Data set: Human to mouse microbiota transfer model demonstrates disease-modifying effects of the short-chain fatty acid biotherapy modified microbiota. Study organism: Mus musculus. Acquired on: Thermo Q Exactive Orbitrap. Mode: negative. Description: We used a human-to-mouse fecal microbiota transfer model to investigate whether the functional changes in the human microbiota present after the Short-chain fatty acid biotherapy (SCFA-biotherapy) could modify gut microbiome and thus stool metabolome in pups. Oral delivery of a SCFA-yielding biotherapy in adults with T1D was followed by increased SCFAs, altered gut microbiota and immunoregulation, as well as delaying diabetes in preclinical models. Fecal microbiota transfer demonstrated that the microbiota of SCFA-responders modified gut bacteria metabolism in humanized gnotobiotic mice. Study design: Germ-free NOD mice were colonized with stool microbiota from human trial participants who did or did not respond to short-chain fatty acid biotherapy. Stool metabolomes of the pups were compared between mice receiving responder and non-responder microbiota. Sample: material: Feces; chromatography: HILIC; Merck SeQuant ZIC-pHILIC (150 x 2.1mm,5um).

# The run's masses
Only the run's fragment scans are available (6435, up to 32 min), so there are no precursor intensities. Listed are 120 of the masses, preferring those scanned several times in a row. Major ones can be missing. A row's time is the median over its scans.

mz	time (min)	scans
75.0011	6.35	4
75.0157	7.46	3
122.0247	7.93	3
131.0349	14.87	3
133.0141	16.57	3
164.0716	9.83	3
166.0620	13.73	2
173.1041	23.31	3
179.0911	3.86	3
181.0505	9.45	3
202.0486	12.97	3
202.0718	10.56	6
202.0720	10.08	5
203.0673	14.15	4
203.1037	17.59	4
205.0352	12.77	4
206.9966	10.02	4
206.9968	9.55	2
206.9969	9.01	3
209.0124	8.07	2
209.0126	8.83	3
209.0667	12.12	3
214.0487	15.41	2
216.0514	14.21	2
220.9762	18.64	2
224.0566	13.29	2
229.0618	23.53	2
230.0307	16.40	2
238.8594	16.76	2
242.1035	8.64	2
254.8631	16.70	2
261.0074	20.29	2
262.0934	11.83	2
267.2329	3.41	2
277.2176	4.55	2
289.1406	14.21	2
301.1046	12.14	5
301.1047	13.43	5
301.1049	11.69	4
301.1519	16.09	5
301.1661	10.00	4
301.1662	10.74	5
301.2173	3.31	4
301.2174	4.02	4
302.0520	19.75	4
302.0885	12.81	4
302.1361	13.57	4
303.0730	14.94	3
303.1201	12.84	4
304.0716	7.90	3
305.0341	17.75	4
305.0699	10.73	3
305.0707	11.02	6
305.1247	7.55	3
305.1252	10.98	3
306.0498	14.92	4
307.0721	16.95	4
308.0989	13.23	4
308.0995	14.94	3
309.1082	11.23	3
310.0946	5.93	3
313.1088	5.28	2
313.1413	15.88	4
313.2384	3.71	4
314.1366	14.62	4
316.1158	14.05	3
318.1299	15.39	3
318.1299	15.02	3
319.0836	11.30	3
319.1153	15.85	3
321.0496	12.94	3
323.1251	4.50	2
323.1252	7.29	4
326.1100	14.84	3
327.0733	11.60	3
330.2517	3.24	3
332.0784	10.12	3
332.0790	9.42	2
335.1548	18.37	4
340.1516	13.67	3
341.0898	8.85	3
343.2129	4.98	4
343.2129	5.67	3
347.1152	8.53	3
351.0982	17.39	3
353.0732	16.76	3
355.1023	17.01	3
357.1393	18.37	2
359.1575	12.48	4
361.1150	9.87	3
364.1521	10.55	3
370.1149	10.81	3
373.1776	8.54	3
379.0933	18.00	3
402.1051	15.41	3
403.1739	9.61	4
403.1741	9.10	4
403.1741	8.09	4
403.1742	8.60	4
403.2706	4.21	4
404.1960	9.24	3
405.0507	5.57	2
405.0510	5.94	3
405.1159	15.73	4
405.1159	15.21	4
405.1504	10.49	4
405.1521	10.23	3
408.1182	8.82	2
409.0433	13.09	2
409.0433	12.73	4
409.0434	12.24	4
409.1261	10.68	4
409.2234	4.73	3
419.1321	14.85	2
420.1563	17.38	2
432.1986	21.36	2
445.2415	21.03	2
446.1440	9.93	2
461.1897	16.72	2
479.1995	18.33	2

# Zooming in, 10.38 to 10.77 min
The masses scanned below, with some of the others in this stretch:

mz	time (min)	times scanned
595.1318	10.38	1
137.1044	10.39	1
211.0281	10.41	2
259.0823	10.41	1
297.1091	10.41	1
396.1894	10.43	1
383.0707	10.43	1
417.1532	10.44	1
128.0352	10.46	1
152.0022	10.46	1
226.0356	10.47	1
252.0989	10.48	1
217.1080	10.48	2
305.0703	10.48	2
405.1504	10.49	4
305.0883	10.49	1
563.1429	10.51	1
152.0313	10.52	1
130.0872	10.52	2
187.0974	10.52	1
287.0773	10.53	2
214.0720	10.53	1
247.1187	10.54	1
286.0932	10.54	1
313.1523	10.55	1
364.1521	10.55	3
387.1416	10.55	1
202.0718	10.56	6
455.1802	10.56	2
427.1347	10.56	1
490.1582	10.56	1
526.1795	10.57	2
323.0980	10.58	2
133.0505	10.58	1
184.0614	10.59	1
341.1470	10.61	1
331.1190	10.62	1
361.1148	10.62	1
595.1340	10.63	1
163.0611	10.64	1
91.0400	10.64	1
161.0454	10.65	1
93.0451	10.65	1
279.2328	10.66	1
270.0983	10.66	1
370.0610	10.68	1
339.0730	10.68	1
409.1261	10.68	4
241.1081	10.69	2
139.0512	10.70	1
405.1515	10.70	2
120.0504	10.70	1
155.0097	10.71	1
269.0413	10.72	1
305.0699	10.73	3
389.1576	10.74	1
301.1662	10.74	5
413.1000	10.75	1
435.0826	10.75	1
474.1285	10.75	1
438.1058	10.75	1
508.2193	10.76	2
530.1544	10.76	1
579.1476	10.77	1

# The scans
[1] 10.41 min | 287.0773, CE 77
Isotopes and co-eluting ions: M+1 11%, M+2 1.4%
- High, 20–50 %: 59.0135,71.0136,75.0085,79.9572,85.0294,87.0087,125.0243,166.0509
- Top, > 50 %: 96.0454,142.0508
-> Tentative composition C12H15O8-. Estimated probability 0.65.
Peak formulas, by exact mass: 59.0135: C2H3O2-; 71.0136: C3H3O2-; 75.0085: C2H3O3-; 85.0294: C4H5O2-; 87.0087: C3H3O3-; 125.0243: C6H5O3-

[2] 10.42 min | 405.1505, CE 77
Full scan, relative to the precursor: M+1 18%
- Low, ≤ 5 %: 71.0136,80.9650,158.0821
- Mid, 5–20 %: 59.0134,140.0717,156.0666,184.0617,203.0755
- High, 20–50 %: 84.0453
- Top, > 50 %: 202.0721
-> Composition C16H25N2O10-; not identified further. This scan alone may not settle the call. Estimated probability 0.96.
Peak formulas, by exact mass: 59.0134: C2H3O2-; 71.0136: C3H3O2-; 84.0453: C4H6NO-; 140.0717: C7H10NO2-; 156.0666: C7H10NO3-; 158.0821: C7H12NO3-; 184.0617: C8H10NO4-; 202.0721: C8H12NO5-

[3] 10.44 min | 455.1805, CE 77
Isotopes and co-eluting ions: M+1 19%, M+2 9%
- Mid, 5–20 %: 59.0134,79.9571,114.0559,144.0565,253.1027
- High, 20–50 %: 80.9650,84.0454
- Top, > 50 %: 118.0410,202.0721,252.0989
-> Small ions: 144.0565 C8H6N3-, 118.0410 C6H4N3-, 114.0559 C5H8NO2-, 84.0454 C4H6NO-, 59.0134 C2H3O2-. Formula: undetermined. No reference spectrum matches.

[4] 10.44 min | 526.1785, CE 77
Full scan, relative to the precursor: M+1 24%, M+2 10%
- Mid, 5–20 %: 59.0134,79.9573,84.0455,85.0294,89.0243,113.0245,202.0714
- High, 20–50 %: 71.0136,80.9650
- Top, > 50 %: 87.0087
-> Losses from the precursor: C12H20O10 to 202.0714. Small ions: 113.0245 C5H5O3-, 89.0243 C3H5O3-, 87.0087 C3H3O3-, 85.0294 C4H5O2-, 84.0455 C4H6NO-, 71.0136 C3H3O2-, 59.0134 C2H3O2-. Candidate ion formulas, none certain: C21H36NO10S2-, score 0.18. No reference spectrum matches.

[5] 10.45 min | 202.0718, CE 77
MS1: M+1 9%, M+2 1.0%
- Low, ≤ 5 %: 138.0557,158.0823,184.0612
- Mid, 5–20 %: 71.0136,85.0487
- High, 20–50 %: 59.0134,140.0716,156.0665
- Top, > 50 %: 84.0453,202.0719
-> Composition C8H12NO5-; not identified further. Estimated probability 1.00.
Peak formulas, by exact mass: 59.0134: C2H3O2-; 71.0136: C3H3O2-; 84.0453: C4H6NO-; 140.0716: C7H10NO2-; 156.0665: C7H10NO3-; 184.0612: C8H10NO4-; 202.0719: C8H12NO5- precursor

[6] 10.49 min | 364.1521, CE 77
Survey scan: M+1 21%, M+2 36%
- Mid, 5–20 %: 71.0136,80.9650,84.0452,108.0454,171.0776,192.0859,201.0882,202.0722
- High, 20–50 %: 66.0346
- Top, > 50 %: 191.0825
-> Small ions: 171.0776 C7H11N2O3-, 108.0454 C6H6NO-, 84.0452 C4H6NO-, 71.0136 C3H3O2-, 66.0346 C4H4N-. Formula: undetermined. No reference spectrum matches.

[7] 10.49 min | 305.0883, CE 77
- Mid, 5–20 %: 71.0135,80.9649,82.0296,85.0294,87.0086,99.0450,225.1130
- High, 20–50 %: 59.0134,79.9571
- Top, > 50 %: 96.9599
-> Tentative composition C12H17O9-. This ion alone may not settle the call. Some main peaks are unassigned, so the spectrum may be mixed. The spectrum may be mixed.

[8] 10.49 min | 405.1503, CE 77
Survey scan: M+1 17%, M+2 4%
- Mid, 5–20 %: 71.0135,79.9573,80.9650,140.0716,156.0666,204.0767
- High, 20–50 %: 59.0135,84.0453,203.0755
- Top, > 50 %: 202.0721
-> Composition C16H25N2O10-; not identified further. This scan alone may not settle the call. Estimated probability 0.96.
Peak formulas, by exact mass: 59.0135: C2H3O2-; 71.0135: C3H3O2-; 84.0453: C4H6NO-; 140.0716: C7H10NO2-; 156.0666: C7H10NO3-; 202.0721: C8H12NO5-

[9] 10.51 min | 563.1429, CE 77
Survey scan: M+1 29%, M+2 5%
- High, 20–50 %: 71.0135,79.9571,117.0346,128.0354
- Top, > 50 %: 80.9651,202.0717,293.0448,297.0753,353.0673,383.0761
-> Small ions: 128.0354 C5H6NO3-, 71.0135 C3H3O2-. Formula: undetermined. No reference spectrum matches.

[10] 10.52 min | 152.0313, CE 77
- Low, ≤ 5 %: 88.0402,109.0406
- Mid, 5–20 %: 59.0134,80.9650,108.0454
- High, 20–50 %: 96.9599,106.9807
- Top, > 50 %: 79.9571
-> Small ions: 59.0134 C2H3O2-. Formula: undetermined. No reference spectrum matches. The spectrum may be mixed.

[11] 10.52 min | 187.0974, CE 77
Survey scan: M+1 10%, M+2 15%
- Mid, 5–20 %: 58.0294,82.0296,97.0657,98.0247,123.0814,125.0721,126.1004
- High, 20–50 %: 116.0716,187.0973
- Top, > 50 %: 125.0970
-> Ion C9H15O4-, likely [M-H]- of C9H16O4; structure open. Estimated probability 0.96.
Peak formulas, by exact mass: 97.0657: C6H9O-; 123.0814: C8H11O-; 125.0970: C8H13O-; 187.0973: C9H15O4- precursor
Candidates for C9H16O4 [M-H]-, with the chance of each: Azelaic acid, O=C(O)CCCCCCCC(=O)O, p=34%; other, p=66%

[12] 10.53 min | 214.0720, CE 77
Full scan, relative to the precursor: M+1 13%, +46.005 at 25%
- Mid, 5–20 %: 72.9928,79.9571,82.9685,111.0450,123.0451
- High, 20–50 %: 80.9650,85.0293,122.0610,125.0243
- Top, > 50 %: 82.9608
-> Tentative composition C9H12NO5-. Some main peaks are unassigned, so the spectrum may be mixed.

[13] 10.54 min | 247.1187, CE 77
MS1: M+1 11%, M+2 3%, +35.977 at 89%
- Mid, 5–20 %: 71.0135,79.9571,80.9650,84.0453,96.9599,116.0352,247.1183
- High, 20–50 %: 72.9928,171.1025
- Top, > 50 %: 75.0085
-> Composition C11H19O6-; not identified further. Estimated probability 1.00.
Peak formulas, by exact mass: 71.0135: C3H3O2-; 72.9928: C2HO3-; 75.0085: C2H3O3-; 171.1025: C9H15O3-; 247.1183: C11H19O6- precursor

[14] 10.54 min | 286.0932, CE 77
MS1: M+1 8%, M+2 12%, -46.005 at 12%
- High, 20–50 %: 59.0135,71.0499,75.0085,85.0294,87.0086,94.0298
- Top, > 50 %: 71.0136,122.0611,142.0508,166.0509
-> Tentative composition C12H16NO7-. Estimated probability 0.84.
Peak formulas, by exact mass: 59.0135: C2H3O2-; 71.0136: C3H3O2-; 71.0499: C4H7O-; 75.0085: C2H3O3-; 85.0294: C4H5O2-; 87.0086: C3H3O3-; 94.0298: C5H4NO-; 122.0611: C7H8NO-; 142.0508: C6H8NO3-; 166.0509: C8H8NO3-

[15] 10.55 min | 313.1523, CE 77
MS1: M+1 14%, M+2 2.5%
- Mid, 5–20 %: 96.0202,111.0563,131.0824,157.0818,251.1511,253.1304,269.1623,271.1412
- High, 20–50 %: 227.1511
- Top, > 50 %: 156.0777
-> Losses from the precursor: C2H4O2 to 253.1304, C3H2O3 to 227.1511. Candidate ion formulas, none certain: C13H21N4O5-, score 0.76. The first would be C13H22N4O5 as [M-H]-. Under C13H21N4O5-: assigned ions: 271.1412 C11H19N4O4-, 269.1623 C12H21N4O3-, 253.1304 C11H17N4O3-, 251.1511 C12H19N4O2-, 227.1511 C10H19N4O2-, 156.0777 C6H10N3O2-, 131.0824 C5H11N2O2-, 111.0563 C5H7N2O-, 96.0202 C3H2N3O-. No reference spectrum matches.

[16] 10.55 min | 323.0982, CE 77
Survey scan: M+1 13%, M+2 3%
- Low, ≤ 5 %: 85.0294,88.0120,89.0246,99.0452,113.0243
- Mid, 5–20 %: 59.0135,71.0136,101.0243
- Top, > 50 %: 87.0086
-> Ion C12H19O10-, likely [M-H]- of C12H20O10; structure open. Estimated probability 0.98.
Peak formulas, by exact mass: 59.0135: C2H3O2-; 71.0136: C3H3O2-; 87.0086: C3H3O3-; 99.0452: C5H7O2-; 101.0243: C4H5O3-

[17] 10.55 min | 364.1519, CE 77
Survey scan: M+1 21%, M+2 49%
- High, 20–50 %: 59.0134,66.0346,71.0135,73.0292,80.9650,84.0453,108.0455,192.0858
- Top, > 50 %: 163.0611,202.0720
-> Small ions: 163.0611 C6H11O5-, 108.0455 C6H6NO-, 84.0453 C4H6NO-, 73.0292 C3H5O2-, 71.0135 C3H3O2-, 66.0346 C4H4N-, 59.0134 C2H3O2-. Formula: undetermined. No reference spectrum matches.

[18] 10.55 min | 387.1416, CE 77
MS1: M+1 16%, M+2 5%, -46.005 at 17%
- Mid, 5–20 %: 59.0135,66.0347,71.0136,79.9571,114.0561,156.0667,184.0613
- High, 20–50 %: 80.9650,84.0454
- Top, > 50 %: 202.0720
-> Tentative composition C16H23N2O9-. This ion alone may not settle the call. Estimated probability 0.90.
Peak formulas, by exact mass: 59.0135: C2H3O2-; 66.0347: C4H4N-; 71.0136: C3H3O2-; 84.0454: C4H6NO-; 114.0561: C5H8NO2-; 156.0667: C7H10NO3-; 184.0613: C8H10NO4-; 202.0720: C8H12NO5-

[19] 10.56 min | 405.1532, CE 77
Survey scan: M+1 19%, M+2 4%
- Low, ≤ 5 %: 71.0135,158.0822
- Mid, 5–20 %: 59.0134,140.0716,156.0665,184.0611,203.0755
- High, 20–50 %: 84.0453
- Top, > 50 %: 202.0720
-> Composition C16H25N2O10-; not identified further. Estimated probability 0.98.
Peak formulas, by exact mass: 59.0134: C2H3O2-; 84.0453: C4H6NO-; 140.0716: C7H10NO2-; 156.0665: C7H10NO3-; 184.0611: C8H10NO4-; 202.0720: C8H12NO5-

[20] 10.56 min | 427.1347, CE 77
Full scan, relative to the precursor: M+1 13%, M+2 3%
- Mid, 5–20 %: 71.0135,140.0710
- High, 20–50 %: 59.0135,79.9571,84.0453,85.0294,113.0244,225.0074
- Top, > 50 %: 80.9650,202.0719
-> Tentative composition C16H24N2NaO10-. This ion alone may not settle the call. Estimated probability 0.84.
Peak formulas, by exact mass: 59.0135: C2H3O2-; 71.0135: C3H3O2-; 84.0453: C4H6NO-; 85.0294: C4H5O2-; 113.0244: C5H5O3-; 140.0710: C7H10NO2-; 202.0719: C8H12NO5-

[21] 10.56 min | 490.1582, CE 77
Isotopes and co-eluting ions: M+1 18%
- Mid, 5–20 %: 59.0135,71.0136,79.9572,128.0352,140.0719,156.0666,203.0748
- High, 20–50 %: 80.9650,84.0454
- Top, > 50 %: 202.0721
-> Small ions: 156.0666 C7H10NO3-, 140.0719 C7H10NO2-, 128.0352 C5H6NO3-, 84.0454 C4H6NO-, 71.0136 C3H3O2-, 59.0135 C2H3O2-. Formula: undetermined. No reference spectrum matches.

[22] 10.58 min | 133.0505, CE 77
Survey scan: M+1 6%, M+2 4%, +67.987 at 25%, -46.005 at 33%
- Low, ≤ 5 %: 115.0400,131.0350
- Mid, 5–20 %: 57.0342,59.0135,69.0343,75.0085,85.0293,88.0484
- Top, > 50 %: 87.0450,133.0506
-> Composition C5H9O4-; not identified further. Estimated probability 0.92.
Peak formulas, by exact mass: 57.0342: C3H5O-; 59.0135: C2H3O2-; 69.0343: C4H5O-; 75.0085: C2H3O3-; 85.0293: C4H5O2-; 87.0450: C4H7O2-; 133.0506: C5H9O4- precursor

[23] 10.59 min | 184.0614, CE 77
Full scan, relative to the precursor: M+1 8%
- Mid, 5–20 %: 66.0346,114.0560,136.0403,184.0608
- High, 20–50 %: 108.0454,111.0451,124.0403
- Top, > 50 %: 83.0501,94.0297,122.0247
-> Composition C8H10NO4-; not identified further. Estimated probability 0.99.
Peak formulas, by exact mass: 66.0346: C4H4N-; 83.0501: C5H7O-; 94.0297: C5H4NO-; 108.0454: C6H6NO-; 111.0451: C6H7O2-; 114.0560: C5H8NO2-; 122.0247: C6H4NO2-; 124.0403: C6H6NO2-; 136.0403: C7H6NO2-; 184.0608: C8H10NO4- precursor

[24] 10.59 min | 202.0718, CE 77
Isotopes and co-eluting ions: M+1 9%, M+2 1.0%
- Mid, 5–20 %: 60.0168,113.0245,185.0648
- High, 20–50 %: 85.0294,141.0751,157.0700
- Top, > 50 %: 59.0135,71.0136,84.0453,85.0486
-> Composition C8H12NO5-; not identified further. Estimated probability 0.97.
Peak formulas, by exact mass: 59.0135: C2H3O2-; 71.0136: C3H3O2-; 84.0453: C4H6NO-; 85.0294: C4H5O2-; 113.0245: C5H5O3-

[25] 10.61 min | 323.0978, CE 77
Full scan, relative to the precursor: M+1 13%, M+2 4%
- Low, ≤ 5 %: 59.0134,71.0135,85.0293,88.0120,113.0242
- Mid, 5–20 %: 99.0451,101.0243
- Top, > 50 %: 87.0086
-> Ion C12H19O10-, likely [M-H]- of C12H20O10; structure open. Estimated probability 0.98.
Peak formulas, by exact mass: 59.0134: C2H3O2-; 71.0135: C3H3O2-; 87.0086: C3H3O3-; 99.0451: C5H7O2-; 101.0243: C4H5O3-

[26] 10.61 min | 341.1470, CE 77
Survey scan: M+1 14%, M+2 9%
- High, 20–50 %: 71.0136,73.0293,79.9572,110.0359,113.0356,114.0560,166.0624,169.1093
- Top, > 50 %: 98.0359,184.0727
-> Small ions: 169.1093 C7H13N4O-, 114.0560 C5H8NO2-, 113.0356 C4H5N2O2-, 110.0359 C4H4N3O-, 98.0359 C3H4N3O-, 73.0293 C3H5O2-, 71.0136 C3H3O2-. Candidate ion formulas, none certain: C14H21N4O6-, score 0.47. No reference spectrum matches.

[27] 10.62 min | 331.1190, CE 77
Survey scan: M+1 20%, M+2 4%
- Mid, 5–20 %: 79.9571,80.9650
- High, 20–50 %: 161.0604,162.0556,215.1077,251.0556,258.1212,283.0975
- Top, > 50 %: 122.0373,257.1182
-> Losses from the precursor: C2H2O3 to 257.1182. Candidate ion formulas, none certain: C10H25N2O6P2-, score 0.16. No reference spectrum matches.

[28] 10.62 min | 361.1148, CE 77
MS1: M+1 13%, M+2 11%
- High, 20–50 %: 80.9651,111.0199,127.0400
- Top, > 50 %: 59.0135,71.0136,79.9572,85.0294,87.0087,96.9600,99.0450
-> Small ions: 127.0400 C6H7O3-, 111.0199 C4H3N2O2-, 99.0450 C5H7O2-, 87.0087 C3H3O3-, 85.0294 C4H5O2-, 71.0136 C3H3O2-, 59.0135 C2H3O2-. Candidate ion formulas, none certain: C16H25O5S2-, score 0.12. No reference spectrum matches.

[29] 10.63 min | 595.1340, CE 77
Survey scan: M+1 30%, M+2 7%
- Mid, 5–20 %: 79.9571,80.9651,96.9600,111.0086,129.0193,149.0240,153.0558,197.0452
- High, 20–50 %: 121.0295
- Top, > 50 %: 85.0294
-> Small ions: 153.0558 C8H9O3-, 129.0193 C5H5O4-, 111.0086 C5H3O3-, 85.0294 C4H5O2-. Candidate ion formulas, none certain: C23H31O16S-, score 0.14. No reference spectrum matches.

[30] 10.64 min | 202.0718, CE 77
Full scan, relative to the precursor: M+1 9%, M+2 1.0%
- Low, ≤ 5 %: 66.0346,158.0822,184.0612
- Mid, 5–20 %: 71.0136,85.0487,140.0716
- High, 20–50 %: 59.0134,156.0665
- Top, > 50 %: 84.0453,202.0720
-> Composition C8H12NO5-; not identified further. Estimated probability 1.00.
Peak formulas, by exact mass: 59.0134: C2H3O2-; 71.0136: C3H3O2-; 84.0453: C4H6NO-; 140.0716: C7H10NO2-; 156.0665: C7H10NO3-; 158.0822: C7H12NO3-; 184.0612: C8H10NO4-; 202.0720: C8H12NO5- precursor

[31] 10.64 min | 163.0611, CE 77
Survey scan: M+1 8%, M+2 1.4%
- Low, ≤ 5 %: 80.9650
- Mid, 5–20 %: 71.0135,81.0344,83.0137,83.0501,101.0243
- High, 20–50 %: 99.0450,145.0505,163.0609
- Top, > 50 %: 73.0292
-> Composition C6H11O5-; not identified further. Estimated probability 1.00.
Peak formulas, by exact mass: 71.0135: C3H3O2-; 73.0292: C3H5O2-; 81.0344: C5H5O-; 83.0137: C4H3O2-; 83.0501: C5H7O-; 99.0450: C5H7O2-; 101.0243: C4H5O3-; 145.0505: C6H9O4-; 163.0609: C6H11O5- precursor

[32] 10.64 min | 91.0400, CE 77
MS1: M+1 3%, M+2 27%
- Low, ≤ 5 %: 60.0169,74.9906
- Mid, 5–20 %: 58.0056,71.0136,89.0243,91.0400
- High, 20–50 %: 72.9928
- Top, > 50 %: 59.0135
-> Likely Glycerol, OCC(O)CO (C3H8O3, [M-H]-). Estimated probability 0.79.
Peak formulas, by exact mass: 59.0135: C2H3O2-; 91.0400: C3H7O3- precursor
Candidates for C3H8O3 [M-H]-, with the chance of each: Glycerol, OCC(O)CO, p=79%; other, p=21%

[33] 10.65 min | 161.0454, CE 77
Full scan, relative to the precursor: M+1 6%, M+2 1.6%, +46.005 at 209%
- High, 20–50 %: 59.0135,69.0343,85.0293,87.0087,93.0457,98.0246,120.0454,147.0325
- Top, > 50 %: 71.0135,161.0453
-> Composition C6H9O5-; not identified further. Estimated probability 1.00.
Peak formulas, by exact mass: 59.0135: C2H3O2-; 69.0343: C4H5O-; 71.0135: C3H3O2-; 85.0293: C4H5O2-; 87.0087: C3H3O3-; 161.0453: C6H9O5- precursor

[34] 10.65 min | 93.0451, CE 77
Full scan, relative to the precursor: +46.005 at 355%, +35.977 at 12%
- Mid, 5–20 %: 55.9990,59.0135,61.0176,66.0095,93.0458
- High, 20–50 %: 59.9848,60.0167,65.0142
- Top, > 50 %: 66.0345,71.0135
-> Tentative composition C5H5N2-.

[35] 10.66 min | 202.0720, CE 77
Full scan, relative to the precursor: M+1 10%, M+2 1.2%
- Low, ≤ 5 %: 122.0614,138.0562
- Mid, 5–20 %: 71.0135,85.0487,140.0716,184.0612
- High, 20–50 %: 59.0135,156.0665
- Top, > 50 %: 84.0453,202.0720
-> Composition C8H12NO5-; not identified further. Estimated probability 1.00.
Peak formulas, by exact mass: 59.0135: C2H3O2-; 71.0135: C3H3O2-; 84.0453: C4H6NO-; 140.0716: C7H10NO2-; 156.0665: C7H10NO3-; 184.0612: C8H10NO4-; 202.0720: C8H12NO5- precursor

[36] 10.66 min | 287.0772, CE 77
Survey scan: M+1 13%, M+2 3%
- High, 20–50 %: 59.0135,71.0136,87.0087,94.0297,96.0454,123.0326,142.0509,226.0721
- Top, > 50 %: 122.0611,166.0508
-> Small ions: 142.0509 C6H8NO3-, 122.0611 C7H8NO-, 96.0454 C5H6NO-, 94.0297 C5H4NO-, 87.0087 C3H3O3-, 71.0136 C3H3O2-, 59.0135 C2H3O2-. Formula: undetermined. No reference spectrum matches.

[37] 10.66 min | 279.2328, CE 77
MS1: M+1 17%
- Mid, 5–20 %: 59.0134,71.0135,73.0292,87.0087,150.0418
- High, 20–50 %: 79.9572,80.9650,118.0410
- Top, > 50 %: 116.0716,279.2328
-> Tentative composition C18H31O2-. Some main peaks are unassigned, so the spectrum may be mixed.

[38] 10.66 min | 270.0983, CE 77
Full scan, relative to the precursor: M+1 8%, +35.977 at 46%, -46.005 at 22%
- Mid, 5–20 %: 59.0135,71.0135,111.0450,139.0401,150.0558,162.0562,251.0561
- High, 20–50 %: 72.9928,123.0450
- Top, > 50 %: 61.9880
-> Tentative composition C12H16NO6-. Estimated probability 0.87.
Peak formulas, by exact mass: 59.0135: C2H3O2-; 71.0135: C3H3O2-; 72.9928: C2HO3-; 111.0450: C6H7O2-; 123.0450: C7H7O2-; 139.0401: C7H7O3-; 150.0558: C8H8NO2-; 162.0562: C9H8NO2-

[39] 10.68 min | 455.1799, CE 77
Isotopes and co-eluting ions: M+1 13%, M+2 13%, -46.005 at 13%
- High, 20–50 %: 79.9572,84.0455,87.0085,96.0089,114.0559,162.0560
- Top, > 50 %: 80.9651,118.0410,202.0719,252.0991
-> Small ions: 118.0410 C6H4N3-, 114.0559 C5H8NO2-, 96.0089 C4H2NO2-, 87.0085 C3H3O3-, 84.0455 C4H6NO-. Formula: undetermined. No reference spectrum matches.

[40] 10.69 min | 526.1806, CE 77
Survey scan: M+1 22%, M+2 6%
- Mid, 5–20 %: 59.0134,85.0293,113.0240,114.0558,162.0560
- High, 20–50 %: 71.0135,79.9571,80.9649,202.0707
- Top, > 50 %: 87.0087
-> Small ions: 114.0558 C5H8NO2-, 113.0240 C5H5O3-, 87.0087 C3H3O3-, 85.0293 C4H5O2-, 71.0135 C3H3O2-, 59.0134 C2H3O2-. Possible markers: 113.0240 (hexuronic acid or hexose fragment). Candidate ion formulas, none certain: C30H28N3O4S-, score 0.19. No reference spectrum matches.

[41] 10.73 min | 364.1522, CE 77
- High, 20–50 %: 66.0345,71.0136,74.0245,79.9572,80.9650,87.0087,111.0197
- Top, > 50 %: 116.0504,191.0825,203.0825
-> Small ions: 116.0504 C8H6N-, 111.0197 C4H3N2O2-, 87.0087 C3H3O3-, 74.0245 C2H4NO2-, 71.0136 C3H3O2-, 66.0345 C4H4N-. Possible markers: 74.0245 (glycinate). Formula: undetermined. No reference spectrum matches. The spectrum may be mixed.

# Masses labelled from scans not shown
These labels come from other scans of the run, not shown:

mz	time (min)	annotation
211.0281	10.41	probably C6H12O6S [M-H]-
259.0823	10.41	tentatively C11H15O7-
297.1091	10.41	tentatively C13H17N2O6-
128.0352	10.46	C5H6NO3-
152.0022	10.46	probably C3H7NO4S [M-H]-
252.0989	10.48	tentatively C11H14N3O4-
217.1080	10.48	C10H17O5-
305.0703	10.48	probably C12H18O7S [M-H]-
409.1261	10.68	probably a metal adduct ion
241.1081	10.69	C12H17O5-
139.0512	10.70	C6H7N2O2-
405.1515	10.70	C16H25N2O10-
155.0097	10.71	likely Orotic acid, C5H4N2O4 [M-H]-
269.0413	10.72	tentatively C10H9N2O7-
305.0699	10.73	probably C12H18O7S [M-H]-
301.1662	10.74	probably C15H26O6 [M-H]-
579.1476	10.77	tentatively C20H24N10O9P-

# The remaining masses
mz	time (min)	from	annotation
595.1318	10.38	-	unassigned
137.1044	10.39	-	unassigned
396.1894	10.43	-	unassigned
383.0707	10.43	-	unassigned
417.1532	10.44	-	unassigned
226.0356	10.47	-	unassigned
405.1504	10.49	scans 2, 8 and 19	probably C16H25N2O10-
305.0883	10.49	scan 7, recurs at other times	tentatively C12H17O9- (the spectrum may be mixed) (perhaps background, or a peak's tail)
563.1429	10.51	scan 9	unassigned
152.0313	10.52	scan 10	unassigned
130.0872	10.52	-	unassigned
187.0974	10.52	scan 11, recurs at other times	probably C9H16O4 [M-H]- (perhaps background, or a peak's tail)
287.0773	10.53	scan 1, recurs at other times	tentatively C12H15O8- (perhaps background, or a peak's tail)
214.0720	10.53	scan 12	tentatively C9H12NO5- (the spectrum may be mixed)
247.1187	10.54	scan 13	C11H19O6-
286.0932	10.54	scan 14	tentatively C12H16NO7-
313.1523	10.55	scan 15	unassigned
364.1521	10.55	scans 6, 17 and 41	unassigned
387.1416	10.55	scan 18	tentatively C16H23N2O9-
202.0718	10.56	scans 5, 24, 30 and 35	C8H12NO5-
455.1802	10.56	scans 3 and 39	unassigned
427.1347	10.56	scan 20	tentatively C16H24N2NaO10-
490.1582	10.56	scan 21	unassigned
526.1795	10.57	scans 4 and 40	unassigned
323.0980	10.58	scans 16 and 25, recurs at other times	probably C12H20O10 [M-H]- (perhaps background, or a peak's tail)
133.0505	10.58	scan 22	C5H9O4-
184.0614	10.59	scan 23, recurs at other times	C8H10NO4- (perhaps background, or a peak's tail)
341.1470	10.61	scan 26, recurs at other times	unassigned (perhaps background, or a peak's tail)
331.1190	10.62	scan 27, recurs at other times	unassigned (perhaps background, or a peak's tail)
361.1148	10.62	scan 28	unassigned
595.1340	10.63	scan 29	unassigned
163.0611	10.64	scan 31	C6H11O5-
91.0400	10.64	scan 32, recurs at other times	likely Glycerol, C3H8O3 [M-H]- (perhaps background, or a peak's tail)
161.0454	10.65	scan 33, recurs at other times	C6H9O5- (perhaps background, or a peak's tail)
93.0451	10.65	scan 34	tentatively C5H5N2-
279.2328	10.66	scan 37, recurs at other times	tentatively C18H31O2- (the spectrum may be mixed) (perhaps background, or a peak's tail)
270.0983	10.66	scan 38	tentatively C12H16NO6-
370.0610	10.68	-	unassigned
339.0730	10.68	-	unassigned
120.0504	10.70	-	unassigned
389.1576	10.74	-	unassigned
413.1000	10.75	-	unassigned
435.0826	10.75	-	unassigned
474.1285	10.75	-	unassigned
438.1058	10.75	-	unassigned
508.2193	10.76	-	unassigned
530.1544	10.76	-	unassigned